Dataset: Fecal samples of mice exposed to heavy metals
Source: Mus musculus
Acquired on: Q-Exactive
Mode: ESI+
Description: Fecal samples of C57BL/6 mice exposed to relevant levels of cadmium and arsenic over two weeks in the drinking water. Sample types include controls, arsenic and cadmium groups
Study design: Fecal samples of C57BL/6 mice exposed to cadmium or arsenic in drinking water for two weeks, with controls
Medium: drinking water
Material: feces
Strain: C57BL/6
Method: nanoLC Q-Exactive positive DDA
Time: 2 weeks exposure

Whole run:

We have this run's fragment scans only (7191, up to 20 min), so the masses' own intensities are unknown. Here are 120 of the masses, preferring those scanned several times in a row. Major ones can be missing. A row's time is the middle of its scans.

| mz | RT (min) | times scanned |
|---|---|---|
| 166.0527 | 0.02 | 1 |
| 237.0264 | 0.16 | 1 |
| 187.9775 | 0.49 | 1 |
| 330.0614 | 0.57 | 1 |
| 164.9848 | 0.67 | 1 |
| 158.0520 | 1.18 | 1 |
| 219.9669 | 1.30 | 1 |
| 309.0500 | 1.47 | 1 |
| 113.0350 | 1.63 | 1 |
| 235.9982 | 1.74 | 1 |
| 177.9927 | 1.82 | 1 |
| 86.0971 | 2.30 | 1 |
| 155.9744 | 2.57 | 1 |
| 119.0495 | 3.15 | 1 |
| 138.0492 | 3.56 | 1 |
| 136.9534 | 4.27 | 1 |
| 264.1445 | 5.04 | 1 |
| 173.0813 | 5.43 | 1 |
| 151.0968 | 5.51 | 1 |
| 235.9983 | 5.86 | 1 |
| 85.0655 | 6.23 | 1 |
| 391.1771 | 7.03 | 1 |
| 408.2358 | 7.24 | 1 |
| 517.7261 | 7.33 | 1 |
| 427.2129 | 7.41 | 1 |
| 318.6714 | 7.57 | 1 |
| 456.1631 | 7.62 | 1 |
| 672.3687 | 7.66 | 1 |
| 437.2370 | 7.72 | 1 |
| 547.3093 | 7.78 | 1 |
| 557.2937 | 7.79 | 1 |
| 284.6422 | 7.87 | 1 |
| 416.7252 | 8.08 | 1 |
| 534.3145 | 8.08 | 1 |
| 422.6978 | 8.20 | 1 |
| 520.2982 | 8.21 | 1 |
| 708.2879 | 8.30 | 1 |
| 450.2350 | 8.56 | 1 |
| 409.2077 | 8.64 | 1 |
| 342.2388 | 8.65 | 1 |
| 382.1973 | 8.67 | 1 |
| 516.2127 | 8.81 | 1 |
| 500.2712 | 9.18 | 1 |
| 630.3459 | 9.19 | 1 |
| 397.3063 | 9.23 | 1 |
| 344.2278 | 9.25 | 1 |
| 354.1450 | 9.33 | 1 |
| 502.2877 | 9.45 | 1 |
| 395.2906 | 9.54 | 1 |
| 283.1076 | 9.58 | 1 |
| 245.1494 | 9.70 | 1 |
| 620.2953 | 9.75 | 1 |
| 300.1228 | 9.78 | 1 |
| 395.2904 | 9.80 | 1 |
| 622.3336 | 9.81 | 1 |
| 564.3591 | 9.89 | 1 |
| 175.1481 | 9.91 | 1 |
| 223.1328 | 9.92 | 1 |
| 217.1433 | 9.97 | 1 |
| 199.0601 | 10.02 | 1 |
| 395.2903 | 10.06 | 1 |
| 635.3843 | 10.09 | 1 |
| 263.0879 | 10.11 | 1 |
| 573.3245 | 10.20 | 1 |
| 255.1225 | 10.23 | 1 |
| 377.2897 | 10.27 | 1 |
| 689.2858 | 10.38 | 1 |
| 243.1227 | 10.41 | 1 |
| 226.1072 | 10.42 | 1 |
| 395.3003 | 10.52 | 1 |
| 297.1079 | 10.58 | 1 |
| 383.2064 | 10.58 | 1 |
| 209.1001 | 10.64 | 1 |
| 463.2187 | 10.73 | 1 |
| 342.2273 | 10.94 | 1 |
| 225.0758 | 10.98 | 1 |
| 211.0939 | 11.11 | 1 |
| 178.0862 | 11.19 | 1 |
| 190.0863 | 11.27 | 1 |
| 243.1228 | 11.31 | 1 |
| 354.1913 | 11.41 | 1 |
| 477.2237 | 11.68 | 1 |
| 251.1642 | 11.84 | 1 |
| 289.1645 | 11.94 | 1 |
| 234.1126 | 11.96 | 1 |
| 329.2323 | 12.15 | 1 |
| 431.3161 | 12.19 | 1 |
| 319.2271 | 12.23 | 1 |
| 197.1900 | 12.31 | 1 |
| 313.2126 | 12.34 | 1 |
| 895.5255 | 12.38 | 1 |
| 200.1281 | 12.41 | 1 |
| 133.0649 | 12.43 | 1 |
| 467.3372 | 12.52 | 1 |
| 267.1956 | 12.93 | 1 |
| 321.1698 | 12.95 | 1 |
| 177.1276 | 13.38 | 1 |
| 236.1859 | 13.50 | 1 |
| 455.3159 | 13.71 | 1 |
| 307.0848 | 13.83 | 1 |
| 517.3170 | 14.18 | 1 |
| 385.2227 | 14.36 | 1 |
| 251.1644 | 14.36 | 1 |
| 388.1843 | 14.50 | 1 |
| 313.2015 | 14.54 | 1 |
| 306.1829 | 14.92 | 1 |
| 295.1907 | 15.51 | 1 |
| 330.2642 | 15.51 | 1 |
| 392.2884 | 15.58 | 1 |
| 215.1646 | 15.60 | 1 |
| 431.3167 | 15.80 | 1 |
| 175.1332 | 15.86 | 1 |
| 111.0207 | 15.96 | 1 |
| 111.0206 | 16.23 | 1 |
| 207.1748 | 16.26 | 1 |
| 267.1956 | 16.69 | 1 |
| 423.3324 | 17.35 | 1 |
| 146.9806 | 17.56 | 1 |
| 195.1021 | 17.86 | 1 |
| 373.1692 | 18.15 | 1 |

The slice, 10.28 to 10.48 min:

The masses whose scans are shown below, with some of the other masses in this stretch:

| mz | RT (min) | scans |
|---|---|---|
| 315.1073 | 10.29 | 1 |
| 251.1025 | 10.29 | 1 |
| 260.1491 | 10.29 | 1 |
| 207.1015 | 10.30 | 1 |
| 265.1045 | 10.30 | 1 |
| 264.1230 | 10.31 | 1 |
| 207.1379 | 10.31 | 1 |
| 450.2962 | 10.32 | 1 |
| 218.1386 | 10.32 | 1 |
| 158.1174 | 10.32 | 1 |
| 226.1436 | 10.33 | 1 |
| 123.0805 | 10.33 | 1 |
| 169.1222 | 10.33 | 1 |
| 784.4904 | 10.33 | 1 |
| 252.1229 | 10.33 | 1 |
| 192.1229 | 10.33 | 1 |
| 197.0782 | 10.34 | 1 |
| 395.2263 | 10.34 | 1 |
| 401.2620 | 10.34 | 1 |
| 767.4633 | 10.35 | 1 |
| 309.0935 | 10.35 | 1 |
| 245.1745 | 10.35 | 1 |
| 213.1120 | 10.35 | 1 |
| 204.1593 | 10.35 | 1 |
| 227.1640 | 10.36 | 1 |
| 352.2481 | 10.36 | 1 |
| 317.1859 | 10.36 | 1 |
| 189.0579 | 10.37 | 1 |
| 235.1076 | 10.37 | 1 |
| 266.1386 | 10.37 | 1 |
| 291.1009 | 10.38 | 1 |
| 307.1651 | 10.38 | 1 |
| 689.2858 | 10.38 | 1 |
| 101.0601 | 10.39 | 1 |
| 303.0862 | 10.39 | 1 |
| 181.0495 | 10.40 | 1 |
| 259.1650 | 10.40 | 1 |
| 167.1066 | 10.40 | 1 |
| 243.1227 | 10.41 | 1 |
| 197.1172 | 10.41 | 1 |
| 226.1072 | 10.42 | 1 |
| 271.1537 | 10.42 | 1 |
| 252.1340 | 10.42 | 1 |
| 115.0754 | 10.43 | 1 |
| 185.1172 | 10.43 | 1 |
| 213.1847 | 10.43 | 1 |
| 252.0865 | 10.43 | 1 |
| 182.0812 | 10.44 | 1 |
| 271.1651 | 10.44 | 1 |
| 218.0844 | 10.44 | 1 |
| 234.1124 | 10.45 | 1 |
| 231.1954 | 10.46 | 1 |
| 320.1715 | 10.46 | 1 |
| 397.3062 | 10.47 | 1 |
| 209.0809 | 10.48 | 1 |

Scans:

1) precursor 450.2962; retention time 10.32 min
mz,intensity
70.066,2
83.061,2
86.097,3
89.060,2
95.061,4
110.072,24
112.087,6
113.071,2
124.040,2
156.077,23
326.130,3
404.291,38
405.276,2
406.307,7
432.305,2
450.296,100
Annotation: Best ion formula, uncertain: C24H40N3O5+. Another ion of the same compound would help confirm this.
Peak assignments: 70.066 = C4H8N+ | 83.061 = C4H7N2+ | 86.097 = C5H12N+ | 95.061 = C5H7N2+ | 110.072 = C5H8N3+ | 112.087 = C5H10N3+ | 113.071 = C5H9N2O+ | 124.040 = C6H6NO2+ | 156.077 = C6H10N3O2+ | 404.291 = C23H38N3O3+ loss of CH2O2 | 405.276 = C23H37N2O4+ loss of CH3NO | 406.307 = C23H40N3O3+ loss of CO2 | 450.296 = precursor

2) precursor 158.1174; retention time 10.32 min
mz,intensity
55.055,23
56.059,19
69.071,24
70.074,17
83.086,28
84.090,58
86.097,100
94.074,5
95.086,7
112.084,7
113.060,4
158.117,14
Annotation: Best ion formula, uncertain: C8H16NO2+. Another ion of the same compound would help confirm this.
Peak assignments: 55.055 = C4H7+ | 69.071 = C5H9+ loss of C3H7NO2 | 83.086 = C6H11+ loss of C2H5NO2 | 95.086 = C7H11+ loss of CH5NO2 | 113.060 = C6H9O2+ loss of C2H7N | 158.117 = precursor

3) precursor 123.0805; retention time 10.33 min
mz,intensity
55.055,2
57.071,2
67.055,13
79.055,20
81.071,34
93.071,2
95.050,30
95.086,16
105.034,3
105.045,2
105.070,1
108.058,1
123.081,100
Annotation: Composition C8H11O+; not identified further.
Peak assignments: 55.055 = C4H7+ loss of C4H4O | 57.071 = C4H9+ loss of C4H2O | 67.055 = C5H7+ loss of C3H4O | 79.055 = C6H7+ loss of C2H4O | 81.071 = C6H9+ loss of C2H2O | 93.071 = C7H9+ loss of CH2O | 95.050 = C6H7O+ loss of C2H4 | 95.086 = C7H11+ loss of CO | 105.070 = C8H9+ loss of H2O | 123.081 = precursor

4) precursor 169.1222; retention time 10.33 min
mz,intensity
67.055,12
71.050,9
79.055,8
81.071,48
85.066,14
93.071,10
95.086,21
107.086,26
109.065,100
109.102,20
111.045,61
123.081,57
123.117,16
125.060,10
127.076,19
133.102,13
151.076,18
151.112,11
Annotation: Composition C10H17O2+; not identified further.
Peak assignments: 67.055 = C5H7+ | 71.050 = C4H7O+ loss of C6H10O | 79.055 = C6H7+ loss of C4H10O2 | 81.071 = C6H9+ loss of C4H8O2 | 85.066 = C5H9O+ loss of C5H8O | 93.071 = C7H9+ loss of C3H8O2 | 95.086 = C7H11+ loss of C3H6O2 | 107.086 = C8H11+ loss of C2H6O2 | 109.065 = C7H9O+ loss of C3H8O | 109.102 = C8H13+ loss of C2H4O2 | 111.045 = C6H7O2+ loss of C4H10 | 123.081 = C8H11O+ loss of C2H6O | 123.117 = C9H15+ loss of CH2O2 | 125.060 = C7H9O2+ loss of C3H8 | 127.076 = C7H11O2+ loss of C3H6 | 133.102 = C10H13+ loss of 2 H2O | 151.112 = C10H15O+ loss of H2O

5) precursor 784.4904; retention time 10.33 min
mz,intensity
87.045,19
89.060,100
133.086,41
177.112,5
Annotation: Likely HO-PEG17-OH, OCCOCCOCCOCCOCCOCCOCCOCCOCCOCCOCCOCCOCCOCCOCCOCCOCCO (C34H70O18, [M+NH4]+). Likely class: Organooxygen compounds.
Peak assignments: 87.045 = C4H7O2+ | 89.060 = C4H9O2+ from *CCOCCO | 133.086 = C6H13O3+ from *CCOCCOCCO | 177.112 = C8H17O4+ from *CCOCCOCCOCCO
Candidates for C34H70O18 [M+NH4]+, with the chance of each: 0.87 HO-PEG17-OH, OCCOCCOCCOCCOCCOCCOCCOCCOCCOCCOCCOCCOCCOCCOCCOCCOCCO | 0.13 none of these

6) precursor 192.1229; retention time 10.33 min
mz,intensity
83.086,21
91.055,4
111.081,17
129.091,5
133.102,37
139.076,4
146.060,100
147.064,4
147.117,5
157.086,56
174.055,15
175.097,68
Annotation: Composition C8H18NO4+; not identified further.
Peak assignments: 83.086 = C6H11+ | 91.055 = C7H7+ | 111.081 = C7H11O+ | 129.091 = C7H13O2+ loss of CH5NO2 | 139.076 = C8H11O2+ loss of 2 H2O + NH3 | 157.086 = C8H13O3+ loss of H2O + NH3 | 175.097 = C8H15O4+ loss of NH3

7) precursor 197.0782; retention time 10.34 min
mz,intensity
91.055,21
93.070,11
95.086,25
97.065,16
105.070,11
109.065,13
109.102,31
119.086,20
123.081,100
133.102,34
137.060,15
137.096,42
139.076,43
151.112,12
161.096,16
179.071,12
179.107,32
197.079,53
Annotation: C8H14NaO4+; most likely C8H14O4 as [M+Na]+. No structure assigned.
Peak assignments: 91.055 = C7H7+ | 93.070 = C7H9+ | 95.086 = C7H11+ | 97.065 = C6H9O+ | 105.070 = C8H9+ | 109.065 = C7H9O+ | 123.081 = C8H11O+ | 137.060 = C8H9O2+ | 139.076 = C8H11O2+ | 197.079 = precursor

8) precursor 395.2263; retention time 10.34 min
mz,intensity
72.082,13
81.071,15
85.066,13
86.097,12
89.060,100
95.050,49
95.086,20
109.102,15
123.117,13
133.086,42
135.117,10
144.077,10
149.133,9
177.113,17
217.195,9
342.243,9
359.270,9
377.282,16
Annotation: C17H32N4NaO5+; most likely C17H32N4O5 as [M+Na]+. No structure assigned. Another ion of the same compound would help confirm this.
Peak assignments: 72.082 = C4H10N+ | 81.071 = C6H9+ | 85.066 = C5H9O+ | 86.097 = C5H12N+ | 95.050 = C6H7O+ | 95.086 = C7H11+ | 109.102 = C8H13+ | 123.117 = C9H15+ | 135.117 = C10H15+ | 144.077 = C5H10N3O2+ | 149.133 = C11H17+

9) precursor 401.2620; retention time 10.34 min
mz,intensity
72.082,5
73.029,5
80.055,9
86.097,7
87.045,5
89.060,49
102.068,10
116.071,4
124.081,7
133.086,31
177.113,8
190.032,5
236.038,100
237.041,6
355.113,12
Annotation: Fragments with one fitting formula: 89.060 C4H9O2+, 87.045 C4H7O2+, 86.097 C5H12N+, 73.029 C3H5O2+, 72.082 C4H10N+.

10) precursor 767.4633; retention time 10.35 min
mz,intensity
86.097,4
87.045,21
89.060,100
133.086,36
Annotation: Comes out with scan 5, and the two masses fit one molecule, C34H70O18, as [M+NH4]+ there and [M+H]+ here. Likely HO-PEG17-OH, OCCOCCOCCOCCOCCOCCOCCOCCOCCOCCOCCOCCOCCOCCOCCOCCOCCO (C34H70O18, [M+H]+).
Peak assignments: 87.045 = C4H7O2+ | 89.060 = C4H9O2+ from *CCOCCO | 133.086 = C6H13O3+ from *CCOCCOCCO
Candidates for C34H70O18 [M+H]+, with the chance of each: 0.80 HO-PEG17-OH, OCCOCCOCCOCCOCCOCCOCCOCCOCCOCCOCCOCCOCCOCCOCCOCCOCCO | 0.20 none of these

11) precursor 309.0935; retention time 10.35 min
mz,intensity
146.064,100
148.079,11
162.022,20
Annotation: Candidate ion formulas, none certain: C11H21N2O4S2+, score 0.69. The first would be C11H20N2O4S2 as [M+H]+. If C11H21N2O4S2+: fragments: 162.022 C5H8NO3S+, 148.079 C6H14NOS+, 146.064 C6H12NOS+.

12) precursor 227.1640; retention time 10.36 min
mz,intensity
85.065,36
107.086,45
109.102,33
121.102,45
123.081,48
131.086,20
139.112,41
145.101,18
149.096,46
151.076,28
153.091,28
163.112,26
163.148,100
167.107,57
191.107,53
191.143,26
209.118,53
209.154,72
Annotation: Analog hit: 5-Dodecanolide | CCCCCCCC1CCCC(=O)O1 | [M+H]+ | delta +27.9949 | +CO. Formula C13H22O3, [M+H]+. The scaffold is a hypothesis.
Peak assignments: 85.065 = C5H9O+ | 107.086 = C8H11+ | 109.102 = C8H13+ | 121.102 = C9H13+ | 123.081 = C8H11O+ | 139.112 = C9H15O+ loss of C4H8O2 | 145.101 = C11H13+ | 149.096 = C10H13O+ | 153.091 = C9H13O2+ loss of C4H10O | 163.112 = C11H15O+ | 163.148 = C12H19+ loss of CH2O2 + H2O | 167.107 = C10H15O2+ loss of C3H8O | 191.143 = C13H19O+ loss of 2 H2O | 209.154 = C13H21O2+ loss of H2O

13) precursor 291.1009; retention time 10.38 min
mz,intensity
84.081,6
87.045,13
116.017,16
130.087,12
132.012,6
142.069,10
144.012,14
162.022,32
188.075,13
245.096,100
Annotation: Candidate ion formulas, none certain: C11H19N2O5S+, score 0.87. The first would be C11H18N2O5S as [M+H]+. If C11H19N2O5S+: assigned product ions: 245.096 C10H17N2O3S+, 188.075 C8H14NO2S+, 162.022 C5H8NO3S+, 144.012 C5H6NO2S+, 142.069 C7H12NS+, 132.012 C4H6NO2S+, 130.087 C6H12NO2+, 116.017 C4H6NOS+, 87.045 C4H7O2+, 84.081 C5H10N+. Neutral losses: CH2O2 to 245.096.

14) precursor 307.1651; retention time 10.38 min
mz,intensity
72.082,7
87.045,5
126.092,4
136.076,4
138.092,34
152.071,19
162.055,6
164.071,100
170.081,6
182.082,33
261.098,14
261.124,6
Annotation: Composition C16H23N2O4+; not identified further.
Peak assignments: 72.082 = C4H10N+ | 87.045 = C4H7O2+ | 126.092 = C7H12NO+ | 136.076 = C8H10NO+ | 138.092 = C8H12NO+ | 152.071 = C8H10NO2+ | 162.055 = C9H8NO2+ | 164.071 = C9H10NO2+ | 170.081 = C8H12NO3+ | 182.082 = C9H12NO3+ | 261.124 = C14H17N2O3+ loss of C2H6O

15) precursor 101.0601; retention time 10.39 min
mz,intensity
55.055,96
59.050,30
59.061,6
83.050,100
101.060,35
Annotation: C5H9O2+; most likely C5H8O2 as [M+H]+. No structure assigned.
Peak assignments: 55.055 = C4H7+ loss of CH2O2 | 59.050 = C3H7O+ loss of C2H2O | 83.050 = C5H7O+ loss of H2O | 101.060 = precursor
Candidates for C5H8O2 [M+H]+, with the chance of each: 0.27 Gamma-Valerolactone, CC1CCC(=O)O1 | 0.04 4-ethyloxetan-2-one, CCC1CC(=O)O1 | 0.04 5-valerolactone, O=C1CCCCO1 | 0.04 pent-2-enoic acid, CCC=CC(=O)O | 0.61 none of these

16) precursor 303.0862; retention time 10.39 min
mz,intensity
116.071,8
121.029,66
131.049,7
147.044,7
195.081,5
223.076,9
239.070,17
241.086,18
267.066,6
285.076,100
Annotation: C16H15O6+; most likely C16H14O6 as [M+H]+. No structure assigned.
Peak assignments: 121.029 = C7H5O2+ | 131.049 = C9H7O+ | 147.044 = C9H7O2+ | 195.081 = C14H11O+ | 223.076 = C15H11O2+ loss of CH4O4 | 239.070 = C15H11O3+ loss of CH2O2 + H2O | 241.086 = C15H13O3+ loss of CH2O3 | 267.066 = C16H11O4+ loss of 2 H2O | 285.076 = C16H13O5+ loss of H2O

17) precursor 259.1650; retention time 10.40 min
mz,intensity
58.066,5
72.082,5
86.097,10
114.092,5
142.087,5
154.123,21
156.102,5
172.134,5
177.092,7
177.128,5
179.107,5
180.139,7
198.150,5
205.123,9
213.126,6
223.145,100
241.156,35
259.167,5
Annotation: C12H23N2O4+; most likely C12H22N2O4 as [M+H]+. No structure assigned.
Peak assignments: 58.066 = C3H8N+ | 72.082 = C4H10N+ | 86.097 = C5H12N+ | 114.092 = C6H12NO+ | 142.087 = C7H12NO2+ | 154.123 = C9H16NO+ | 156.102 = C8H14NO2+ | 172.134 = C9H18NO2+ loss of C3H5NO2 | 177.092 = C11H13O2+ | 179.107 = C11H15O2+ | 180.139 = C11H18NO+ loss of CH5NO3 | 198.150 = C11H20NO2+ loss of CH3NO2 | 223.145 = C12H19N2O2+ loss of 2 H2O | 241.156 = C12H21N2O3+ loss of H2O | 259.167 = precursor

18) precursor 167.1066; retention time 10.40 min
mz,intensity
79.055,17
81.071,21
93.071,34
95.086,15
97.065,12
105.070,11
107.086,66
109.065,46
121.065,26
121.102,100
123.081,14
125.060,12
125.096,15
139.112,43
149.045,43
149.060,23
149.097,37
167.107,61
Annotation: Composition C10H15O2+; not identified further.
Peak assignments: 79.055 = C6H7+ loss of C4H8O2 | 81.071 = C6H9+ loss of C4H6O2 | 93.071 = C7H9+ loss of C3H6O2 | 95.086 = C7H11+ loss of C3H4O2 | 97.065 = C6H9O+ loss of C4H6O | 105.070 = C8H9+ loss of C2H6O2 | 107.086 = C8H11+ loss of C2H4O2 | 109.065 = C7H9O+ loss of C3H6O | 121.065 = C8H9O+ loss of C2H6O | 121.102 = C9H13+ loss of CH2O2 | 123.081 = C8H11O+ loss of C2H4O | 125.060 = C7H9O2+ loss of C3H6 | 125.096 = C8H13O+ loss of C2H2O | 139.112 = C9H15O+ loss of CO | 149.097 = C10H13O+ loss of H2O | 167.107 = precursor

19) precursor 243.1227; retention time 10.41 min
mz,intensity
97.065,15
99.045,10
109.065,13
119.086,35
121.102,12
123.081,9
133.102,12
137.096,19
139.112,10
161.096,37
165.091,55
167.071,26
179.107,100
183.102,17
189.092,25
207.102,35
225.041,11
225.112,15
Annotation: C12H19O5+; most likely C12H18O5 as [M+H]+. No structure assigned.
Peak assignments: 97.065 = C6H9O+ | 99.045 = C5H7O2+ | 109.065 = C7H9O+ | 119.086 = C9H11+ | 121.102 = C9H13+ | 123.081 = C8H11O+ | 133.102 = C10H13+ | 137.096 = C9H13O+ | 139.112 = C9H15O+ | 161.096 = C11H13O+ | 165.091 = C10H13O2+ loss of C2H6O3 | 167.071 = C9H11O3+ loss of C3H8O2 | 179.107 = C11H15O2+ loss of CH2O2 + H2O | 183.102 = C10H15O3+ loss of C2H4O2 | 189.092 = C12H13O2+ loss of 3 H2O | 207.102 = C12H15O3+ loss of 2 H2O

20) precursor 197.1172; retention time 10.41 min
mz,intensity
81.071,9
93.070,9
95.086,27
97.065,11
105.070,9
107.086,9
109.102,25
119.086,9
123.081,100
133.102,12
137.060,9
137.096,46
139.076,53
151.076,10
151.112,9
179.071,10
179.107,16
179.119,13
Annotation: Composition C11H17O3+; not identified further.
Peak assignments: 81.071 = C6H9+ | 93.070 = C7H9+ | 95.086 = C7H11+ | 97.065 = C6H9O+ | 105.070 = C8H9+ loss of C3H8O3 | 107.086 = C8H11+ loss of C3H6O3 | 109.102 = C8H13+ loss of C3H4O3 | 119.086 = C9H11+ loss of C2H6O3 | 123.081 = C8H11O+ loss of C3H6O2 | 133.102 = C10H13+ loss of CH2O2 + H2O | 137.060 = C8H9O2+ loss of C3H8O | 137.096 = C9H13O+ loss of C2H4O2 | 139.076 = C8H11O2+ loss of C3H6O | 151.076 = C9H11O2+ loss of C2H6O | 151.112 = C10H15O+ loss of CH2O2 | 179.107 = C11H15O2+ loss of H2O

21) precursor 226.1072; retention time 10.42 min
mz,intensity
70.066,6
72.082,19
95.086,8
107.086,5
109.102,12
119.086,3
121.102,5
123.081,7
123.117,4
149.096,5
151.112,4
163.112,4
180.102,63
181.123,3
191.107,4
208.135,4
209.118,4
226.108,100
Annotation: Best ion formula, uncertain: C11H16NO4+.
Peak assignments: 70.066 = C4H8N+ | 72.082 = C4H10N+ | 95.086 = C7H11+ | 107.086 = C8H11+ | 109.102 = C8H13+ | 119.086 = C9H11+ | 121.102 = C9H13+ | 123.081 = C8H11O+ | 123.117 = C9H15+ | 149.096 = C10H13O+ loss of CH3NO3 | 151.112 = C10H15O+ loss of CHNO3 | 180.102 = C10H14NO2+ loss of CH2O2 | 226.108 = precursor

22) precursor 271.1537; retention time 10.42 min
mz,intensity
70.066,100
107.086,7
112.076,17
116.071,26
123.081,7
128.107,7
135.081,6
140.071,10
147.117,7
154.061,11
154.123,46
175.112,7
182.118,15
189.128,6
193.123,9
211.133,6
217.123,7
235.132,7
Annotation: Fragments with one fitting formula: 147.117 C11H15+, 112.076 C6H10NO+, 107.086 C8H11+, 70.066 C4H8N+.

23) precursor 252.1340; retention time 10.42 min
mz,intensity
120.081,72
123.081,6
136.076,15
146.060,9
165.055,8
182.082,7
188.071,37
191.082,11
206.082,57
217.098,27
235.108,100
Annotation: Best ion formula, uncertain: C12H18N3O3+.
Peak assignments: 120.081 = C8H10N+ | 123.081 = C8H11O+ | 136.076 = C8H10NO+ | 146.060 = C9H8NO+ | 165.055 = C9H9O3+ loss of C3H9N3 | 182.082 = C9H12NO3+ loss of C3H6N2 | 188.071 = C11H10NO2+ | 191.082 = C10H11N2O2+ loss of C2H7NO | 206.082 = C11H12NO3+ loss of CH6N2 | 217.098 = C12H13N2O2+ loss of H2O + NH3 | 235.108 = C12H15N2O3+ loss of NH3

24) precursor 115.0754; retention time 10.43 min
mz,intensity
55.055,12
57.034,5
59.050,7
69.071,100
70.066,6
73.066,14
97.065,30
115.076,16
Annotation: C6H11O2+; most likely C6H10O2 as [M+H]+. No structure assigned.
Peak assignments: 55.055 = C4H7+ loss of C2H4O2 | 57.034 = C3H5O+ loss of C3H6O | 59.050 = C3H7O+ loss of C3H4O | 69.071 = C5H9+ loss of CH2O2 | 73.066 = C4H9O+ loss of C2H2O | 97.065 = C6H9O+ loss of H2O | 115.076 = precursor

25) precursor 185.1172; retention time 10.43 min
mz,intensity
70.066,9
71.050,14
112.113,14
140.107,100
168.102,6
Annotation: C10H17O3+; most likely C10H16O3 as [M+H]+. No structure assigned. Much of the strong signal is not assigned to this ion.

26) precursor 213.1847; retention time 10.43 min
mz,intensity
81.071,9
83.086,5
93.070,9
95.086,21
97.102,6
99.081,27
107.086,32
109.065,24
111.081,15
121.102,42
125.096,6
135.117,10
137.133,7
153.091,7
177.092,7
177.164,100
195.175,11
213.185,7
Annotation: C13H25O2+; most likely C13H24O2 as [M+H]+. No structure assigned.
Peak assignments: 81.071 = C6H9+ | 83.086 = C6H11+ | 93.070 = C7H9+ | 95.086 = C7H11+ | 97.102 = C7H13+ | 99.081 = C6H11O+ | 107.086 = C8H11+ | 109.065 = C7H9O+ | 111.081 = C7H11O+ | 125.096 = C8H13O+ loss of C5H12O | 135.117 = C10H15+ | 137.133 = C10H17+ loss of C3H8O2 | 177.164 = C13H21+ loss of 2 H2O | 195.175 = C13H23O+ loss of H2O | 213.185 = precursor

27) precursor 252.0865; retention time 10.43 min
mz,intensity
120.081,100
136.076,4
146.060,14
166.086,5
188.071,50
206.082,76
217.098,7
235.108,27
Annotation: Likely n-carboxyacetyl-d-phenylalanine, O=C(O)CC(=O)NC(Cc1ccccc1)C(=O)O (C12H13NO5, [M+H]+).
Peak assignments: 120.081 = C8H10N+ phenylalanine immonium | 136.076 = C8H10NO+ | 146.060 = C9H8NO+ | 166.086 = C9H12NO2+ from *NC(Cc1ccccc1)C(=O)O | 188.071 = C11H10NO2+ loss of CH2O2 + H2O | 206.082 = C11H12NO3+ loss of CH2O2
Candidates for C12H13NO5 [M+H]+, with the chance of each: 0.74 n-carboxyacetyl-d-phenylalanine, O=C(O)CC(=O)NC(Cc1ccccc1)C(=O)O | 0.26 none of these

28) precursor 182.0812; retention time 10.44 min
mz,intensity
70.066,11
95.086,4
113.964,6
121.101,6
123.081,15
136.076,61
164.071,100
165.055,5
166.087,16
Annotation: Composition C9H12NO3+; not identified further.
Peak assignments: 70.066 = C4H8N+ | 95.086 = C7H11+ loss of C2HNO3 | 123.081 = C8H11O+ loss of CHNO2 | 136.076 = C8H10NO+ loss of CH2O2 | 164.071 = C9H10NO2+ loss of H2O | 165.055 = C9H9O3+ loss of NH3

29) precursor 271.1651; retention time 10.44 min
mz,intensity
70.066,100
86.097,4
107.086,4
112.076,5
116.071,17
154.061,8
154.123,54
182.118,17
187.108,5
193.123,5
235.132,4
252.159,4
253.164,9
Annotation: Best ion formula, uncertain: C13H23N2O4+.
Peak assignments: 70.066 = C4H8N+ | 86.097 = C5H12N+ | 107.086 = C8H11+ | 112.076 = C6H10NO+ | 116.071 = C5H10NO2+ | 154.123 = C9H16NO+ | 182.118 = C10H16NO2+ loss of C3H7NO2 | 187.108 = C8H15N2O3+ loss of C5H8O | 193.123 = C12H17O2+ loss of CH6N2O2

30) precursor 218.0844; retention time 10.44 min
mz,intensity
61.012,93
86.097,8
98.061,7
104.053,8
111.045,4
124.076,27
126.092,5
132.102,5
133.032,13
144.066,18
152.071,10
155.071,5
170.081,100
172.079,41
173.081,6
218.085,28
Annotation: C9H16NO3S+; most likely C9H15NO3S as [M+H]+. No structure assigned.
Peak assignments: 61.012 = C2H5S+ | 86.097 = C5H12N+ | 98.061 = C5H8NO+ | 104.053 = C4H10NS+ | 111.045 = C6H7O2+ | 124.076 = C7H10NO+ loss of C2H6O2S | 126.092 = C7H12NO+ loss of C2H4O2S | 132.102 = C6H14NO2+ loss of C3H2OS | 133.032 = C5H9O2S+ loss of C4H7NO | 144.066 = C6H10NO3+ loss of C3H6S | 152.071 = C8H10NO2+ | 155.071 = C8H11O3+ loss of CH5NS | 170.081 = C8H12NO3+ loss of CH4S | 172.079 = C8H14NOS+ loss of CH2O2 | 218.085 = precursor

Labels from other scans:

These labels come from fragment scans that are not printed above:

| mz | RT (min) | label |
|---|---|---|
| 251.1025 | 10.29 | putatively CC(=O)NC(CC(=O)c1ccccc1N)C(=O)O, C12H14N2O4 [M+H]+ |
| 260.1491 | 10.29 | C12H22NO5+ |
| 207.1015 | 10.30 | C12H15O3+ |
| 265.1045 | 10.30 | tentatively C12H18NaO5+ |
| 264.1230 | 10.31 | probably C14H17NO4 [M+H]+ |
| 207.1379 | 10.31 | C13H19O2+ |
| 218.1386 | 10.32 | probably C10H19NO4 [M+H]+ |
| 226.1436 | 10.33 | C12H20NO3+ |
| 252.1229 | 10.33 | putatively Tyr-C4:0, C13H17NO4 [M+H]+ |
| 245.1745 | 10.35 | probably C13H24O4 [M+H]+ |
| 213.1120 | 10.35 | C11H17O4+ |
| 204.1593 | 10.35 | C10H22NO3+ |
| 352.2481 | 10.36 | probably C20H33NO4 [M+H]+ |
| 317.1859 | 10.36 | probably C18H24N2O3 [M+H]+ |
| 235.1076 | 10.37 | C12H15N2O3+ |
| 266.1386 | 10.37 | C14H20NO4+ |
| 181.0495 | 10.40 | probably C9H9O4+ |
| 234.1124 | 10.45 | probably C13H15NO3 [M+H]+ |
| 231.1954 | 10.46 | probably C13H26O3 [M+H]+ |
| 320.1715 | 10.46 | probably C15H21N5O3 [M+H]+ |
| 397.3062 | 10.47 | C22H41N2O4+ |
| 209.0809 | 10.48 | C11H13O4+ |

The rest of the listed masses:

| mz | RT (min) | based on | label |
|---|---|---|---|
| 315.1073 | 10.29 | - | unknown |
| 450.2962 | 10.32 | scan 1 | tentatively C24H40N3O5+ |
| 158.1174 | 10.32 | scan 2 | tentatively C8H16NO2+ |
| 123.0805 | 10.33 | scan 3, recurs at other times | C8H11O+ (perhaps background, or a peak's tail) |
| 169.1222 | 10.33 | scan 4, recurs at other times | C10H17O2+ (perhaps background, or a peak's tail) |
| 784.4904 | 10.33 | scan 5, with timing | probably [M+NH4]+ of the molecule that gives 767.4633 (likely HO-PEG17-OH), usually a lab contaminant |
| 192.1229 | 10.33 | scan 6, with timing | probably [M+NH4]+ of the molecule that gives 197.0782 (C8H14O4) |
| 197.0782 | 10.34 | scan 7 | probably C8H14O4 [M+Na]+ |
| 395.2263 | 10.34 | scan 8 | probably C17H32N4O5 [M+Na]+ |
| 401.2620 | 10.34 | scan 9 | unknown |
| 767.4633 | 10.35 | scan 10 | likely HO-PEG17-OH, C34H70O18 [M+H]+, usually a lab contaminant |
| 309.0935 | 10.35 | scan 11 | unknown |
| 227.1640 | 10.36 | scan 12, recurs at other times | probably C13H22O3 [M+H]+ (perhaps background, or a peak's tail) |
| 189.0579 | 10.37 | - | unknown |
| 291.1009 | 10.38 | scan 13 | unknown |
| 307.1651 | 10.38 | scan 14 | C16H23N2O4+ |
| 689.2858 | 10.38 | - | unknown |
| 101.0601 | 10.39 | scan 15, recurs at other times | probably C5H8O2 [M+H]+ (perhaps background, or a peak's tail) |
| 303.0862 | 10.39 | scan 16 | probably C16H14O6 [M+H]+ |
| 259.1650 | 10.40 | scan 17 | probably C12H22N2O4 [M+H]+ |
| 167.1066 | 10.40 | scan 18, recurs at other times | C10H15O2+ (perhaps background, or a peak's tail) |
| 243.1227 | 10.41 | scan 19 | probably C12H18O5 [M+H]+ |
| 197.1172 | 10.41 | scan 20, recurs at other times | C11H17O3+ (perhaps background, or a peak's tail) |
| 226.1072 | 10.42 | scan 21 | tentatively C11H16NO4+ |
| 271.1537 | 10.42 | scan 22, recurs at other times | unknown (perhaps background, or a peak's tail) |
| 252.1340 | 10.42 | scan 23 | tentatively C12H18N3O3+ |
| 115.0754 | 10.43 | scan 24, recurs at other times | probably C6H10O2 [M+H]+ (perhaps background, or a peak's tail) |
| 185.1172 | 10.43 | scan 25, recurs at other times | probably C10H16O3 [M+H]+ (the spectrum may be mixed) (perhaps background, or a peak's tail) |
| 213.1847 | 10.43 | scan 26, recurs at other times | probably C13H24O2 [M+H]+ (perhaps background, or a peak's tail) |
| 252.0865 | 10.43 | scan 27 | likely n-carboxyacetyl-d-phenylalanine, C12H13NO5 [M+H]+ |
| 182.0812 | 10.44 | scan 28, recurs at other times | C9H12NO3+ (perhaps background, or a peak's tail) |
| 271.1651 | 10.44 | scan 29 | tentatively C13H23N2O4+ |
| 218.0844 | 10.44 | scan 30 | probably C9H15NO3S [M+H]+ |

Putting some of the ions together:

- At 10.34 min, 2 masses probably come from one molecule, C8H14O4: 197.0782 [M+Na]+ and 192.1229 [M+NH4]+.
- At 10.35 min, 2 masses probably come from one molecule, likely HO-PEG17-OH (C34H70O18), usually a lab contaminant: 767.4633 [M+H]+ and 784.4904 [M+NH4]+.